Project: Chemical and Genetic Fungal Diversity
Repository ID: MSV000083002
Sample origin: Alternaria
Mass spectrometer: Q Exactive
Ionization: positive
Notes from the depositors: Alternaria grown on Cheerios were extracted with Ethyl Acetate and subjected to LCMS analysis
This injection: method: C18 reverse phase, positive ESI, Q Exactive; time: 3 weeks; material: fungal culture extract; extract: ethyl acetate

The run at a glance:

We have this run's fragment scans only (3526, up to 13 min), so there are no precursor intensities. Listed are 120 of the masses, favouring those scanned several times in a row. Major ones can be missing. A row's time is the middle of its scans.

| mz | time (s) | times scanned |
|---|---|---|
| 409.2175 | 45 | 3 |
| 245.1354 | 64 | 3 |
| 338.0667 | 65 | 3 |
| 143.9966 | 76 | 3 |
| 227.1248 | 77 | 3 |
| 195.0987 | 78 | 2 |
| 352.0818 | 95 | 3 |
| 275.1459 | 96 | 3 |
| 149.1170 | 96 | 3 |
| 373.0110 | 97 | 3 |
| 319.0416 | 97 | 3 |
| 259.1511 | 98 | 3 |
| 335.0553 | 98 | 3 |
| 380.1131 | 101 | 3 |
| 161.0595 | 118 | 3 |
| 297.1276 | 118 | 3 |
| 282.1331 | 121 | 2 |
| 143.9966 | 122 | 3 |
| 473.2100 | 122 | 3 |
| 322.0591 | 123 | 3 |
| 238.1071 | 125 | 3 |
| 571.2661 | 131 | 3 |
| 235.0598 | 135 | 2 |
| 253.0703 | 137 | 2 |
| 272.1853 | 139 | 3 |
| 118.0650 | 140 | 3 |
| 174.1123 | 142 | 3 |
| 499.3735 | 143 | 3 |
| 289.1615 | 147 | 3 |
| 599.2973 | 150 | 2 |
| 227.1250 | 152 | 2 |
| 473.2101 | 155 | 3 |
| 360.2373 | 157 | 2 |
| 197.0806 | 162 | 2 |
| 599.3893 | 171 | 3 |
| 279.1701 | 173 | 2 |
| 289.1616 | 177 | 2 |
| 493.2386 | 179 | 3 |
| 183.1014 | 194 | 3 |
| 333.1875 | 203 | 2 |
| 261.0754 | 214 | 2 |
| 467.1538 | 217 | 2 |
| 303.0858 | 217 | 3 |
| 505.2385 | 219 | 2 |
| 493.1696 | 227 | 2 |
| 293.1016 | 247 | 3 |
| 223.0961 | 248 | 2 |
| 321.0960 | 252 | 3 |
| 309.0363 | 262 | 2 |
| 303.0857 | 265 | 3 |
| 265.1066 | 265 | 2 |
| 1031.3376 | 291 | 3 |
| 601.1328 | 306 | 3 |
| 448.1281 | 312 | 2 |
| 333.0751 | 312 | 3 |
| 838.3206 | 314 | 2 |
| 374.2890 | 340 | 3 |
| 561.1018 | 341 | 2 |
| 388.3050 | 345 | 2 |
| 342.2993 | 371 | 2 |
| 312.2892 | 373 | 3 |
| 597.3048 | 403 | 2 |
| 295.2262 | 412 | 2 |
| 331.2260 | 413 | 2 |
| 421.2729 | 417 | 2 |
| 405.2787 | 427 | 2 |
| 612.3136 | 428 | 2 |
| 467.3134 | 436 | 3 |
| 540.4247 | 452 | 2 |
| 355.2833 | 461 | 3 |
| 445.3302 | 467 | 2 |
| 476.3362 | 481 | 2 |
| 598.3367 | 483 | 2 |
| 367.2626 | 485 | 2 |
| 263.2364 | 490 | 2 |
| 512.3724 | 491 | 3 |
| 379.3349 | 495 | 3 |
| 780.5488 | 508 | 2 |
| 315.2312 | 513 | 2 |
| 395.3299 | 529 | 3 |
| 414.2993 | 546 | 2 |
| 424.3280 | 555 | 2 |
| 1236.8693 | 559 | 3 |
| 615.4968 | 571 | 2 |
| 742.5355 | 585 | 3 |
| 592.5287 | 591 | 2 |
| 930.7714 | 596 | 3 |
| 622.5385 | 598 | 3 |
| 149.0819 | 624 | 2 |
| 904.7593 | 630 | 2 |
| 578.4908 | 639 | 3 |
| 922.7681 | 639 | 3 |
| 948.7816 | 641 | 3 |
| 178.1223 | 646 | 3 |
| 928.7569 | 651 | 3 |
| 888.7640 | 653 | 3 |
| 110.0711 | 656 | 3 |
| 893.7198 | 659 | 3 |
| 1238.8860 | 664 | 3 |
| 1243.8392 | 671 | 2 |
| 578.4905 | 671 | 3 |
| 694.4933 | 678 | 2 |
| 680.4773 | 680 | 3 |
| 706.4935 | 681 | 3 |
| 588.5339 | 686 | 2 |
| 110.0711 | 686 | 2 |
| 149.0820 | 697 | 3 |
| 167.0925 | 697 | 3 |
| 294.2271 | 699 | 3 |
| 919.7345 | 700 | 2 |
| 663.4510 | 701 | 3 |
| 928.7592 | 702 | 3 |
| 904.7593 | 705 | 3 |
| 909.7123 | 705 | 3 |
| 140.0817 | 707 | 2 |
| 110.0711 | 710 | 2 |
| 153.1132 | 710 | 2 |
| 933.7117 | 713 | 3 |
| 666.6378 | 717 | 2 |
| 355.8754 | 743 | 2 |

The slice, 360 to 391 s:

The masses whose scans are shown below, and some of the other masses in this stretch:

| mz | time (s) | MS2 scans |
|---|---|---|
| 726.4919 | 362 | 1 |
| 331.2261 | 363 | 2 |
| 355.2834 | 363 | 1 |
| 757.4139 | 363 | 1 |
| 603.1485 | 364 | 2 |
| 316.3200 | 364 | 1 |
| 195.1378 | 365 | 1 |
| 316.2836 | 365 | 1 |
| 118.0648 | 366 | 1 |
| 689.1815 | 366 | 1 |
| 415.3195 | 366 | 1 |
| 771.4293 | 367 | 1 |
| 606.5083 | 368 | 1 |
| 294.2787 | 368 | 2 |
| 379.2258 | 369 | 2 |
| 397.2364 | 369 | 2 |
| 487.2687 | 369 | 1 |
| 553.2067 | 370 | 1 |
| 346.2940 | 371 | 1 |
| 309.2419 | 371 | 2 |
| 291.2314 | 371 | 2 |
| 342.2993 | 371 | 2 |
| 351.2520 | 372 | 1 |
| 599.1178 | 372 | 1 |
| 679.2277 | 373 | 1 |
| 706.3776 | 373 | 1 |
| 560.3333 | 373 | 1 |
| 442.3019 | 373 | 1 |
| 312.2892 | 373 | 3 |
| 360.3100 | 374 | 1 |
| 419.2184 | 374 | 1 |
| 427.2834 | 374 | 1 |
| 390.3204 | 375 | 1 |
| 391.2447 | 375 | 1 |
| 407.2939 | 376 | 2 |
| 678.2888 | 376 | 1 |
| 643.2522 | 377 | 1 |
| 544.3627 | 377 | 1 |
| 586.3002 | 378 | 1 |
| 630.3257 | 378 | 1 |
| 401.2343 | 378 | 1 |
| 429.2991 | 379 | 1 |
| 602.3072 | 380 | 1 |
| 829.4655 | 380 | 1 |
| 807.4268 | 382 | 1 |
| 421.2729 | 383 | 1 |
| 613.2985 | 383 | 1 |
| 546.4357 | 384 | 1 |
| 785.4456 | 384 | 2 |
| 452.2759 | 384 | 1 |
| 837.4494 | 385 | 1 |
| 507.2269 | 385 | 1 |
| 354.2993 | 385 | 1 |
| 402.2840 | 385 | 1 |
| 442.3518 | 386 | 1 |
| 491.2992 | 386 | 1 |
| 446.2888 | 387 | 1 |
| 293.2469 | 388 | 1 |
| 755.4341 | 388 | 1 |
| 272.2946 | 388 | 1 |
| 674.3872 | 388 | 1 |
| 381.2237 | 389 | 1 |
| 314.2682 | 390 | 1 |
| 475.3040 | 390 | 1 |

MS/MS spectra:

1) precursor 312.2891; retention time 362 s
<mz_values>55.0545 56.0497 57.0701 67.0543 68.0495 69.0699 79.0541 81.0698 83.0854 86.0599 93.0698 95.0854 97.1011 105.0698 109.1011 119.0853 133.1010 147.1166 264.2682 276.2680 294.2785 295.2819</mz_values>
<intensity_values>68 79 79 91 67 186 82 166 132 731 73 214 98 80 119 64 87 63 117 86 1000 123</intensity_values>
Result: Composition C19H38NO2+; not identified further.
Annotated peaks: m/z 55.0545 C4H7+ | m/z 56.0497 C3H6N+ | m/z 57.0701 C4H9+ | m/z 67.0543 C5H7+ | m/z 68.0495 C4H6N+ | m/z 69.0699 C5H9+ | m/z 79.0541 C6H7+ | m/z 81.0698 C6H9+ | m/z 83.0854 C6H11+ | m/z 86.0599 C4H8NO+ | m/z 93.0698 C7H9+ | m/z 95.0854 C7H11+ | m/z 97.1011 C7H13+ | m/z 105.0698 C8H9+ | m/z 109.1011 C8H13+ | m/z 119.0853 C9H11+ | m/z 133.1010 C10H13+ | m/z 147.1166 C11H15+ | m/z 264.2682 C18H34N+ | m/z 276.2680 C19H34N+ | m/z 294.2785 C19H36NO+

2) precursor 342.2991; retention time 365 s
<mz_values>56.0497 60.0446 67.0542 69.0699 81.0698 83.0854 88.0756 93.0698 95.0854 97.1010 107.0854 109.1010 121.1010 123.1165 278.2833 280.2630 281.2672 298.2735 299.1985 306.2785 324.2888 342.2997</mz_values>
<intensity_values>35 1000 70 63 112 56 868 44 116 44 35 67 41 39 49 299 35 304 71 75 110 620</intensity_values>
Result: Ion formula probably C20H40NO3+.
Annotated peaks: m/z 60.0446 C2H6NO+ | m/z 67.0542 C5H7+ | m/z 69.0699 C5H9+ | m/z 81.0698 C6H9+ | m/z 83.0854 C6H11+ | m/z 88.0756 C4H10NO+ | m/z 93.0698 C7H9+ | m/z 95.0854 C7H11+ | m/z 97.1010 C7H13+ | m/z 109.1010 C8H13+ | m/z 121.1010 C9H13+ | m/z 278.2833 C19H36N+ | m/z 280.2630 C18H34NO+ | m/z 298.2735 C18H36NO2+ | m/z 306.2785 C20H36NO+ | m/z 324.2888 C20H38NO2+ | m/z 342.2997 precursor

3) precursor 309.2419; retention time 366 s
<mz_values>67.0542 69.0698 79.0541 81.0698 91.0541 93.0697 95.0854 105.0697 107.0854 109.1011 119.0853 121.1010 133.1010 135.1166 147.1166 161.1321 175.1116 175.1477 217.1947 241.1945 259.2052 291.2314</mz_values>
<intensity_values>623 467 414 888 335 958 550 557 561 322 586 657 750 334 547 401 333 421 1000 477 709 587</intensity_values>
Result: Composition C19H33O3+; not identified further.
Annotated peaks: m/z 67.0542 C5H7+ | m/z 69.0698 C5H9+ | m/z 79.0541 C6H7+ | m/z 81.0698 C6H9+ | m/z 91.0541 C7H7+ | m/z 93.0697 C7H9+ | m/z 95.0854 C7H11+ | m/z 105.0697 C8H9+ | m/z 107.0854 C8H11+ | m/z 109.1011 C8H13+ | m/z 119.0853 C9H11+ | m/z 121.1010 C9H13+ | m/z 133.1010 C10H13+ | m/z 135.1166 C10H15+ | m/z 147.1166 C11H15+ | m/z 161.1321 C12H17+ | m/z 175.1477 C13H19+ | m/z 217.1947 C16H25+ | m/z 241.1945 C18H25+ | m/z 259.2052 C18H27O+ | m/z 291.2314 C19H31O2+

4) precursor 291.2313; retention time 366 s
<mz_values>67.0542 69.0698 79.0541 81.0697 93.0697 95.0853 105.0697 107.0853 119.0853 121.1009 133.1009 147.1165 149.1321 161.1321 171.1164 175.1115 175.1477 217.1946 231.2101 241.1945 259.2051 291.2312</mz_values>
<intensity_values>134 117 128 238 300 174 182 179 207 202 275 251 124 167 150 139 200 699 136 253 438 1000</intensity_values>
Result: Composition C19H31O2+; not identified further.
Annotated peaks: m/z 67.0542 C5H7+ | m/z 69.0698 C5H9+ | m/z 79.0541 C6H7+ | m/z 81.0697 C6H9+ | m/z 93.0697 C7H9+ | m/z 95.0853 C7H11+ | m/z 105.0697 C8H9+ | m/z 107.0853 C8H11+ | m/z 119.0853 C9H11+ | m/z 121.1009 C9H13+ | m/z 133.1009 C10H13+ | m/z 147.1165 C11H15+ | m/z 149.1321 C11H17+ | m/z 161.1321 C12H17+ | m/z 175.1115 C12H15O+ | m/z 175.1477 C13H19+ | m/z 217.1946 C16H25+ | m/z 231.2101 C17H27+ | m/z 241.1945 C18H25+ | m/z 259.2051 C18H27O+ | m/z 291.2312 precursor

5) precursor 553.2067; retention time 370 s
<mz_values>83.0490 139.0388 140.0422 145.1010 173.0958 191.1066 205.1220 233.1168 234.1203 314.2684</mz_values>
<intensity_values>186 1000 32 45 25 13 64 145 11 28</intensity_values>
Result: Ion formula probably C30H33O10+. This scan alone may not settle the call.
Annotated peaks: m/z 83.0490 C5H7O+ | m/z 139.0388 C7H7O3+ | m/z 145.1010 C11H13+ | m/z 205.1220 C13H17O2+ | m/z 233.1168 C14H17O3+

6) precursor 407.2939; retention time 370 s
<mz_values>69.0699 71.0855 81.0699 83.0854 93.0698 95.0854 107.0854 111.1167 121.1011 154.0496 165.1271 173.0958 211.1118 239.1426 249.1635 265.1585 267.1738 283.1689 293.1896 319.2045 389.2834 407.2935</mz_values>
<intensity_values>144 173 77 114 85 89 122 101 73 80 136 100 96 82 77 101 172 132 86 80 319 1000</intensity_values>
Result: Ion formula probably C28H39O2+. This scan alone may not settle the call.
Annotated peaks: m/z 69.0699 C5H9+ | m/z 71.0855 C5H11+ | m/z 81.0699 C6H9+ | m/z 83.0854 C6H11+ | m/z 93.0698 C7H9+ | m/z 95.0854 C7H11+ | m/z 107.0854 C8H11+ | m/z 111.1167 C8H15+ | m/z 121.1011 C9H13+ | m/z 165.1271 C11H17O+ | m/z 173.0958 C12H13O+ | m/z 211.1118 C15H15O+ | m/z 239.1426 C17H19O+ | m/z 249.1635 C19H21+ | m/z 265.1585 C19H21O+ | m/z 267.1738 C19H23O+ | m/z 283.1689 C19H23O2+ | m/z 293.1896 C21H25O+ | m/z 319.2045 C23H27O+ | m/z 389.2834 C28H37O+ | m/z 407.2935 precursor

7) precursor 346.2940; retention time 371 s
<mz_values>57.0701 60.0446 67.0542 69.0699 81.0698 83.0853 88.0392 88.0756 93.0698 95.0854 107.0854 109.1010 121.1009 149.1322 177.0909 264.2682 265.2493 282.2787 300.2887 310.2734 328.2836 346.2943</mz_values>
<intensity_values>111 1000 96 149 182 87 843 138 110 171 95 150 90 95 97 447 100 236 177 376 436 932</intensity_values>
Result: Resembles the [M+H]+ spectrum of Cer 20:0;O3 (m/z 360.3108); the precursor differs by -CH2. That gives C19H39NO4 ([M+H]+). The link is tentative.
Annotated peaks: m/z 57.0701 C4H9+ | m/z 60.0446 C2H6NO+ | m/z 67.0542 C5H7+ | m/z 69.0699 C5H9+ | m/z 81.0698 C6H9+ | m/z 83.0853 C6H11+ | m/z 88.0392 C3H6NO2+ | m/z 93.0698 C7H9+ | m/z 95.0854 C7H11+ | m/z 107.0854 C8H11+ | m/z 109.1010 C8H13+ | m/z 121.1009 C9H13+ | m/z 264.2682 C18H34N+ | m/z 282.2787 C18H36NO+ | m/z 300.2887 C18H38NO2+ | m/z 310.2734 C19H36NO2+ | m/z 328.2836 C19H38NO3+ | m/z 346.2943 precursor

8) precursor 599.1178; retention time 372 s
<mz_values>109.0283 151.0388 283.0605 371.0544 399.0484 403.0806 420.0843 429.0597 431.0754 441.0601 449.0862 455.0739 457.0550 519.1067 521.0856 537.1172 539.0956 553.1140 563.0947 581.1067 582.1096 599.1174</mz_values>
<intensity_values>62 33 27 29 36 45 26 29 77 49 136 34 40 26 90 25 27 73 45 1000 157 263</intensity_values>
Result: Ion C32H23O12+, likely [M+H]+ of C32H22O12; structure open.
Annotated peaks: m/z 109.0283 C6H5O2+ | m/z 403.0806 C23H15O7+ | m/z 431.0754 C24H15O8+ | m/z 441.0601 C25H13O8+ | m/z 449.0862 C24H17O9+ | m/z 457.0550 C25H13O9+ | m/z 521.0856 C30H17O9+ | m/z 553.1140 C31H21O10+ | m/z 563.0947 C32H19O10+ | m/z 581.1067 C32H21O11+ | m/z 599.1174 precursor

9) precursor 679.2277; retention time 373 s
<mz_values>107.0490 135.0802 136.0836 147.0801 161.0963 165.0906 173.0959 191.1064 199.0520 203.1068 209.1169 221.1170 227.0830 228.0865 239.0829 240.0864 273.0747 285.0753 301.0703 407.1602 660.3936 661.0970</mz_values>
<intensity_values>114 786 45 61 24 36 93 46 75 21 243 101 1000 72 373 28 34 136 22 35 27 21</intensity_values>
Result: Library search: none. Formula: undetermined. By mass alone: 135.0802 C9H11O+, 107.0490 C7H7O+.

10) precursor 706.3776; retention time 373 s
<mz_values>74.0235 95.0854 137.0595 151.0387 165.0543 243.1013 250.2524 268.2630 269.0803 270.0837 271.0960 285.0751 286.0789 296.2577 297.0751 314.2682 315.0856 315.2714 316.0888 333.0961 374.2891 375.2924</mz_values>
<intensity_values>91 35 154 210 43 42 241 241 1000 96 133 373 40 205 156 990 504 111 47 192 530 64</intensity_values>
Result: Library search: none. Ranked ion formulas (unconfirmed): C37H56NO12+ 0.58. Assuming C37H56NO12+: assigned ions: 374.2891 C20H40NO5+, 333.0961 C17H17O7+, 315.0856 C17H15O6+, 314.2682 C18H36NO3+, 297.0751 C17H13O5+, 296.2577 C18H34NO2+, 285.0751 C16H13O5+, 271.0960 C16H15O4+, 269.0803 C16H13O4+, 268.2630 C17H34NO+, 250.2524 C17H32N+, 243.1013 C15H15O3+, 165.0543 C9H9O3+, 151.0387 C8H7O3+, 137.0595 C8H9O2+.

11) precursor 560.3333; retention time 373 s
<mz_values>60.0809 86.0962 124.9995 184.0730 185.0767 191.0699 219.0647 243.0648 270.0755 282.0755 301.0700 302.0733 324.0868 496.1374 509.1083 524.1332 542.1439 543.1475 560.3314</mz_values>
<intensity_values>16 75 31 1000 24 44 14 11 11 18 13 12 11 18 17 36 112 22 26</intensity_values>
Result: Probably PC 20:3, C28H50NO8P, as [M+H]+.
Annotated peaks: m/z 86.0962 C5H12N+ | m/z 184.0730 C5H15NO4P+ | m/z 191.0699 C11H11O3+ | m/z 560.3314 precursor

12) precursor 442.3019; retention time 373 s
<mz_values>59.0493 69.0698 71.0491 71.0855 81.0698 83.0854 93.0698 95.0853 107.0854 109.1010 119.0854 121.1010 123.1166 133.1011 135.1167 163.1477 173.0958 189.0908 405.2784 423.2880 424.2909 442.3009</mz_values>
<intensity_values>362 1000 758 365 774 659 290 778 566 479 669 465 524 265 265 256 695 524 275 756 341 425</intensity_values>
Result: Ion formula probably C28H41O4+. What was isolated is the M+1 isotope of that ion.

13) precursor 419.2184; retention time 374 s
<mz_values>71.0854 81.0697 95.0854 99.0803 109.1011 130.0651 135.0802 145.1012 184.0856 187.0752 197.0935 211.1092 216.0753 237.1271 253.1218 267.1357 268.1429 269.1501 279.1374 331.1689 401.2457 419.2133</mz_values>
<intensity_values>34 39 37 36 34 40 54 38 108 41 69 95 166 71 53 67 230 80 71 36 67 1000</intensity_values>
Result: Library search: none. Ranked ion formulas (unconfirmed): C25H32NaO4+ 0.11. By mass alone: 145.1012 C11H13+, 135.0802 C9H11O+, 130.0651 C9H8N+, 109.1011 C8H13+, 99.0803 C6H11O+, 95.0854 C7H11+, 81.0697 C6H9+, 71.0854 C5H11+.

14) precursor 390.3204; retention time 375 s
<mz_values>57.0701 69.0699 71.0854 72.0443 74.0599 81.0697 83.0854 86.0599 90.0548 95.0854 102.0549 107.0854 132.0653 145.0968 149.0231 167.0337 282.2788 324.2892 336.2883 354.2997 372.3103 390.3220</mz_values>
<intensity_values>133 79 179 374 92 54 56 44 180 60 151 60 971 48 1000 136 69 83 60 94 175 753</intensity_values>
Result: Ion C21H44NO5+, likely [M+H]+ of C21H43NO5; structure open.
Annotated peaks: m/z 57.0701 C4H9+ | m/z 69.0699 C5H9+ | m/z 71.0854 C5H11+ | m/z 72.0443 C3H6NO+ | m/z 74.0599 C3H8NO+ | m/z 81.0697 C6H9+ | m/z 83.0854 C6H11+ | m/z 86.0599 C4H8NO+ | m/z 90.0548 C3H8NO2+ | m/z 95.0854 C7H11+ | m/z 102.0549 C4H8NO2+ | m/z 107.0854 C8H11+ | m/z 132.0653 C5H10NO3+ | m/z 282.2788 C18H36NO+ | m/z 324.2892 C20H38NO2+ | m/z 336.2883 C21H38NO2+ | m/z 354.2997 C21H40NO3+ | m/z 372.3103 C21H42NO4+ | m/z 390.3220 precursor

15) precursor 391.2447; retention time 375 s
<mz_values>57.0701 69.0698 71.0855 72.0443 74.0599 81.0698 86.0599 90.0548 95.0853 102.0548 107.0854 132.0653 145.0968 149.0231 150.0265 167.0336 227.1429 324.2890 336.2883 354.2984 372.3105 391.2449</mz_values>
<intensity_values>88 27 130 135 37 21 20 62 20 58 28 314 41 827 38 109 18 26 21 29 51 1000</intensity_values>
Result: Ion formula probably C21H36NaO5+. This scan alone may not settle the call.
Annotated peaks: m/z 57.0701 C4H9+ | m/z 71.0855 C5H11+ | m/z 149.0231 C8H5O3+ | m/z 167.0336 C8H7O4+ | m/z 391.2449 precursor

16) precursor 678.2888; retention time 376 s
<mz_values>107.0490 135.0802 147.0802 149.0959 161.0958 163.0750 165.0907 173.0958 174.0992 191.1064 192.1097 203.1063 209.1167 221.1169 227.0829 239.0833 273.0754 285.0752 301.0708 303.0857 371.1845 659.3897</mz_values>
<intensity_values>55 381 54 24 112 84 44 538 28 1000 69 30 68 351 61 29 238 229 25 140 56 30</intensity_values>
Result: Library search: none. Formula: undetermined. By mass alone: 135.0802 C9H11O+, 107.0490 C7H7O+.

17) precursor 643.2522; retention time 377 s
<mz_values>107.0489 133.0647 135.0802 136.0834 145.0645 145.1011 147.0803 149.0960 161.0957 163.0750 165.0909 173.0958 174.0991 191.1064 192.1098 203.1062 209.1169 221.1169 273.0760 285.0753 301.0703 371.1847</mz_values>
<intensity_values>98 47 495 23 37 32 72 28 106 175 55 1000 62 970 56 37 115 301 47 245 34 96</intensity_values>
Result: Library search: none. Ranked ion formulas (unconfirmed): C37H39O10+ 0.83. The first would be C37H38O10 as [M+H]+. Assuming C37H39O10+: assigned ions: 371.1847 C22H27O5+, 285.0753 C16H13O5+, 273.0760 C15H13O5+, 221.1169 C13H17O3+, 209.1169 C12H17O3+, 191.1064 C12H15O2+, 173.0958 C12H13O+, 165.0909 C10H13O2+, 163.0750 C10H11O2+, 161.0957 C11H13O+, 147.0803 C10H11O+, 135.0802 C9H11O+, 133.0647 C9H9O+, 107.0489 C7H7O+.

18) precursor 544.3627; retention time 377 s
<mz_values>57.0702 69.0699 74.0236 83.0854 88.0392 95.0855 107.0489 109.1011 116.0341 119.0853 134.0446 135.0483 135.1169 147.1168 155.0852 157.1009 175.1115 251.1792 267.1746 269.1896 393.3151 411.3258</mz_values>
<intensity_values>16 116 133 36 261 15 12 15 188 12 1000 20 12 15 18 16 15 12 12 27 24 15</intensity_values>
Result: Ion formula probably C32H50NO6+. This scan alone may not settle the call.
Annotated peaks: m/z 69.0699 C5H9+ | m/z 74.0236 C2H4NO2+ | m/z 88.0392 C3H6NO2+ | m/z 116.0341 C4H6NO3+ | m/z 134.0446 C4H8NO4+

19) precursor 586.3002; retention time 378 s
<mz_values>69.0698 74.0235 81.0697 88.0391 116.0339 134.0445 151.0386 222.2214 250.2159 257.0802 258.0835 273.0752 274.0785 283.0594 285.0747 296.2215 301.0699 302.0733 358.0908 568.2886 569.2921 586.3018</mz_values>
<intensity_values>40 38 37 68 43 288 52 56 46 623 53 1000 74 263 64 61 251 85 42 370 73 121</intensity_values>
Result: Ion formula probably C32H44NO9+.
Annotated peaks: m/z 69.0698 C5H9+ | m/z 88.0391 C3H6NO2+ | m/z 116.0339 C4H6NO3+ | m/z 134.0445 C4H8NO4+ | m/z 151.0386 C8H7O3+ | m/z 222.2214 C15H28N+ | m/z 250.2159 C16H28NO+ | m/z 257.0802 C15H13O4+ | m/z 273.0752 C15H13O5+ | m/z 283.0594 C16H11O5+ | m/z 285.0747 C16H13O5+ | m/z 296.2215 C17H30NO3+ | m/z 301.0699 C16H13O6+ | m/z 358.0908 C18H16NO7+ | m/z 568.2886 C32H42NO8+ | m/z 586.3018 precursor

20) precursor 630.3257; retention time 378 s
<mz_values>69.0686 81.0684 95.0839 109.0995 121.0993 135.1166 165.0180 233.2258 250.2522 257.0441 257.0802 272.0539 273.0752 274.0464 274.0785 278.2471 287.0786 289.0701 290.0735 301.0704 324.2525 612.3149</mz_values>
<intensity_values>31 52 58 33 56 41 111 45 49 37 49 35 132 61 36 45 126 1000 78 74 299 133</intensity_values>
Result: Ion formula probably C34H48NO10+.
Annotated peaks: m/z 135.1166 C10H15+ | m/z 165.0180 C8H5O4+ | m/z 233.2258 C17H29+ | m/z 250.2522 C17H32N+ | m/z 257.0802 C15H13O4+ | m/z 273.0752 C15H13O5+ | m/z 278.2471 C18H32NO+ | m/z 287.0786 C15H13NO5+• | m/z 289.0701 C15H13O6+ | m/z 301.0704 C16H13O6+ | m/z 324.2525 C19H34NO3+ | m/z 612.3149 C34H46NO9+

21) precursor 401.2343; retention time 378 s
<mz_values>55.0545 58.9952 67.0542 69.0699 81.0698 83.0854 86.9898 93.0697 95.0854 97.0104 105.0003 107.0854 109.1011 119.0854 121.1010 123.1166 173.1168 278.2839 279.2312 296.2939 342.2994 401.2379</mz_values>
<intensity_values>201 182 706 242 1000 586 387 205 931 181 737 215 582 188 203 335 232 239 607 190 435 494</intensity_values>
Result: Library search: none. Formula: undetermined. By mass alone: 173.1168 C9H17O3+, 123.1166 C9H15+, 121.1010 C9H13+, 119.0854 C9H11+, 109.1011 C8H13+, 107.0854 C8H11+, 95.0854 C7H11+, 93.0697 C7H9+, 83.0854 C6H11+, 81.0698 C6H9+, 69.0699 C5H9+, 67.0542 C5H7+, 55.0545 C4H7+.

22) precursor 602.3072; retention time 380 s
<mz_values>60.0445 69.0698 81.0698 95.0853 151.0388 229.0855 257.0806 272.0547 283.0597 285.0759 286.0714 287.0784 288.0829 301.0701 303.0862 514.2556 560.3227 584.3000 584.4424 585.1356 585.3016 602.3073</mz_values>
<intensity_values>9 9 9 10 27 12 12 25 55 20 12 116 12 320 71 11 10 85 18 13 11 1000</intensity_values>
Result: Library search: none. Ranked ion formulas (unconfirmed): C31H44N3O9+ 0.12.

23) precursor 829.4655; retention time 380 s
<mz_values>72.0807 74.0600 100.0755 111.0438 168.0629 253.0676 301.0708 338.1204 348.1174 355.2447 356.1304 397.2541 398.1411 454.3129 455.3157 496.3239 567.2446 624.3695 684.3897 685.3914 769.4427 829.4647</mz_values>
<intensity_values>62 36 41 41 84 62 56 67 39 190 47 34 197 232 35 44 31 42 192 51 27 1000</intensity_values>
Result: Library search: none. Formula: undetermined. Neutral losses: C2H4O2 to 769.4427. By mass alone: 111.0438 C6H7O2+, 100.0755 C5H10NO+, 74.0600 C3H8NO+, 72.0807 C4H10N+.

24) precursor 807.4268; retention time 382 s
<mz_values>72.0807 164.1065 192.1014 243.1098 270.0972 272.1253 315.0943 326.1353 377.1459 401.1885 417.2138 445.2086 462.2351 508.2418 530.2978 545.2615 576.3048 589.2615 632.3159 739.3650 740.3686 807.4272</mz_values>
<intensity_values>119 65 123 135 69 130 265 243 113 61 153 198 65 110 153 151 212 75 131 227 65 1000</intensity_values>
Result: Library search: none. Formula: undetermined. Neutral losses: C5H8 to 739.3650. By mass alone: 164.1065 C10H14NO+, 72.0807 C4H10N+.

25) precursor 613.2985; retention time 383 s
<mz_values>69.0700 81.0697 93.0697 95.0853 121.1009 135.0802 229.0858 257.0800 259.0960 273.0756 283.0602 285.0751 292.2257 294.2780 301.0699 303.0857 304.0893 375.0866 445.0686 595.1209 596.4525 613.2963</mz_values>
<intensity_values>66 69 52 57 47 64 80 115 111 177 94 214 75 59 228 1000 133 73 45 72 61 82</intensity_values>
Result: Ion formula probably C34H45O10+.
Annotated peaks: m/z 69.0700 C5H9+ | m/z 81.0697 C6H9+ | m/z 93.0697 C7H9+ | m/z 95.0853 C7H11+ | m/z 121.1009 C9H13+ | m/z 135.0802 C9H11O+ | m/z 229.0858 C14H13O3+ | m/z 257.0800 C15H13O4+ | m/z 259.0960 C15H15O4+ | m/z 273.0756 C15H13O5+ | m/z 283.0602 C16H11O5+ | m/z 285.0751 C16H13O5+ | m/z 301.0699 C16H13O6+ | m/z 303.0857 C16H15O6+ | m/z 613.2963 precursor

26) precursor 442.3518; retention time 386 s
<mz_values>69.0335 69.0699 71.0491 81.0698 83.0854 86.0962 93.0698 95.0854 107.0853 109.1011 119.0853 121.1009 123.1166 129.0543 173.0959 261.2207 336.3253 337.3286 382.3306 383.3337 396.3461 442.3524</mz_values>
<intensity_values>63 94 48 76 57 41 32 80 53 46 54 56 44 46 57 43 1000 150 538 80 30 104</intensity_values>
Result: Ion C25H48NO5+, likely [M+H]+ of C25H47NO5; structure open.
Annotated peaks: m/z 69.0335 C4H5O+ | m/z 69.0699 C5H9+ | m/z 71.0491 C4H7O+ | m/z 81.0698 C6H9+ | m/z 83.0854 C6H11+ | m/z 86.0962 C5H12N+ | m/z 95.0854 C7H11+ | m/z 107.0853 C8H11+ | m/z 109.1011 C8H13+ | m/z 119.0853 C9H11+ | m/z 121.1009 C9H13+ | m/z 123.1166 C9H15+ | m/z 129.0543 C6H9O3+ | m/z 173.0959 C12H13O+ | m/z 336.3253 C22H42NO+ | m/z 382.3306 C23H44NO3+ | m/z 442.3524 precursor

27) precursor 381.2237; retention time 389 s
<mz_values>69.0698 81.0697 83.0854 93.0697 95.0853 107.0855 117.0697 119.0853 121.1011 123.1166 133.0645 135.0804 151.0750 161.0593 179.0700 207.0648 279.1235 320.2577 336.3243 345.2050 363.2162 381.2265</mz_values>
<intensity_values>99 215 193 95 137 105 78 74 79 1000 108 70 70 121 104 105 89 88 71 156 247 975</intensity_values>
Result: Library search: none. Ranked ion formulas (unconfirmed): C19H34NaO6+ 0.57. The first would be C19H34O6 as [M+Na]+. Assuming C19H34NaO6+: peaks explained: 179.0700 C10H11O3+, 161.0593 C10H9O2+, 151.0750 C9H11O2+, 135.0804 C9H11O+, 133.0645 C9H9O+, 123.1166 C9H15+, 121.1011 C9H13+, 119.0853 C9H11+, 117.0697 C9H9+, 107.0855 C8H11+, 95.0853 C7H11+, 93.0697 C7H9+, 83.0854 C6H11+, 81.0697 C6H9+, 69.0698 C5H9+.

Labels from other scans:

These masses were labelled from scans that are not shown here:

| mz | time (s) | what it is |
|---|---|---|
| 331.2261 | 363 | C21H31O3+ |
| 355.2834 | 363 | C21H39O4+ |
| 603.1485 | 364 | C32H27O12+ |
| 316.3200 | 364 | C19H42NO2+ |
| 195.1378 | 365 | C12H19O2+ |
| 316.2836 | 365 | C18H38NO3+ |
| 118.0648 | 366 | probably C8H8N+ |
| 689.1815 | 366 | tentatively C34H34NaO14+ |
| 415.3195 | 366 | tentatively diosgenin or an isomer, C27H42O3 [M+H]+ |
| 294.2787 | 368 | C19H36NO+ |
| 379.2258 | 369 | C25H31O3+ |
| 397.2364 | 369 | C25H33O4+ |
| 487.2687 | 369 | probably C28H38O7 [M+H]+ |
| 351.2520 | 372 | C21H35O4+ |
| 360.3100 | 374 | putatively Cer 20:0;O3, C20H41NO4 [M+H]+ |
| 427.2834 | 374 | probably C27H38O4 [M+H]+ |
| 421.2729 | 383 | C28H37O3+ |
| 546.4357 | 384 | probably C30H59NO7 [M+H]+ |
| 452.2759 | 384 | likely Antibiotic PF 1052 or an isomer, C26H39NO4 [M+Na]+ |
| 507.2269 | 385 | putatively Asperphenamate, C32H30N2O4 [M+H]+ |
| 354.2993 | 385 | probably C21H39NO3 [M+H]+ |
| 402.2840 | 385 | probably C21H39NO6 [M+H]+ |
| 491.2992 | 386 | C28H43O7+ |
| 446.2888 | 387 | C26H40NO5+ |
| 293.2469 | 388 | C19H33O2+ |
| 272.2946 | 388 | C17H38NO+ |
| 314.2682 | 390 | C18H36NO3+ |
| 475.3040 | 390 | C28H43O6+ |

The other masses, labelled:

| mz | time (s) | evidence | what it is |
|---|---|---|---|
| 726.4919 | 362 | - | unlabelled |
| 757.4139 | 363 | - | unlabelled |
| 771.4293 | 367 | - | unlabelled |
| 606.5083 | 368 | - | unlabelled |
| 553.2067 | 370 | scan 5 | tentatively C30H33O10+ |
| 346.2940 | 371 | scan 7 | probably C19H39NO4 [M+H]+ |
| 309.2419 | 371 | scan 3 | C19H33O3+ |
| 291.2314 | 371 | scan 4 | C19H31O2+ |
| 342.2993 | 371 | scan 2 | tentatively C20H40NO3+ |
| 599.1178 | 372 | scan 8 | probably C32H22O12 [M+H]+ |
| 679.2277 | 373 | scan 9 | unlabelled |
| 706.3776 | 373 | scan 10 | unlabelled |
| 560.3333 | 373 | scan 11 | likely PC 20:3, C28H50NO8P [M+H]+ |
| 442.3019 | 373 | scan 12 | perhaps an isotope peak of C28H41O4+ |
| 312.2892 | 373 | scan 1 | C19H38NO2+ |
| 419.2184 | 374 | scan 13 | unlabelled |
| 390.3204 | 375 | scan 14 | probably C21H43NO5 [M+H]+ |
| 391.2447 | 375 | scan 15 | tentatively C21H36NaO5+ |
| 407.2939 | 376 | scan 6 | tentatively C28H39O2+ |
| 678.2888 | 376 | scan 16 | unlabelled |
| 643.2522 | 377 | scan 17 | unlabelled |
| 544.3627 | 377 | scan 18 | tentatively C32H50NO6+ |
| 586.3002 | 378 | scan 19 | tentatively C32H44NO9+ |
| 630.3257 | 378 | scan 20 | tentatively C34H48NO10+ |
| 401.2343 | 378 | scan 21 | unlabelled |
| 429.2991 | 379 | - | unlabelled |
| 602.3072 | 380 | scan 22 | unlabelled |
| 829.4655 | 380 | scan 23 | unlabelled |
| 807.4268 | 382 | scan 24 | unlabelled |
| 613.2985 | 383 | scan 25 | tentatively C34H45O10+ |
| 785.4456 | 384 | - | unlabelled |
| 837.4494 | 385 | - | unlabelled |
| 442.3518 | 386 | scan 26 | probably C25H47NO5 [M+H]+ |
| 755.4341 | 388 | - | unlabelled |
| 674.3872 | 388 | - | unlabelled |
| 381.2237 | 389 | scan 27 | unlabelled |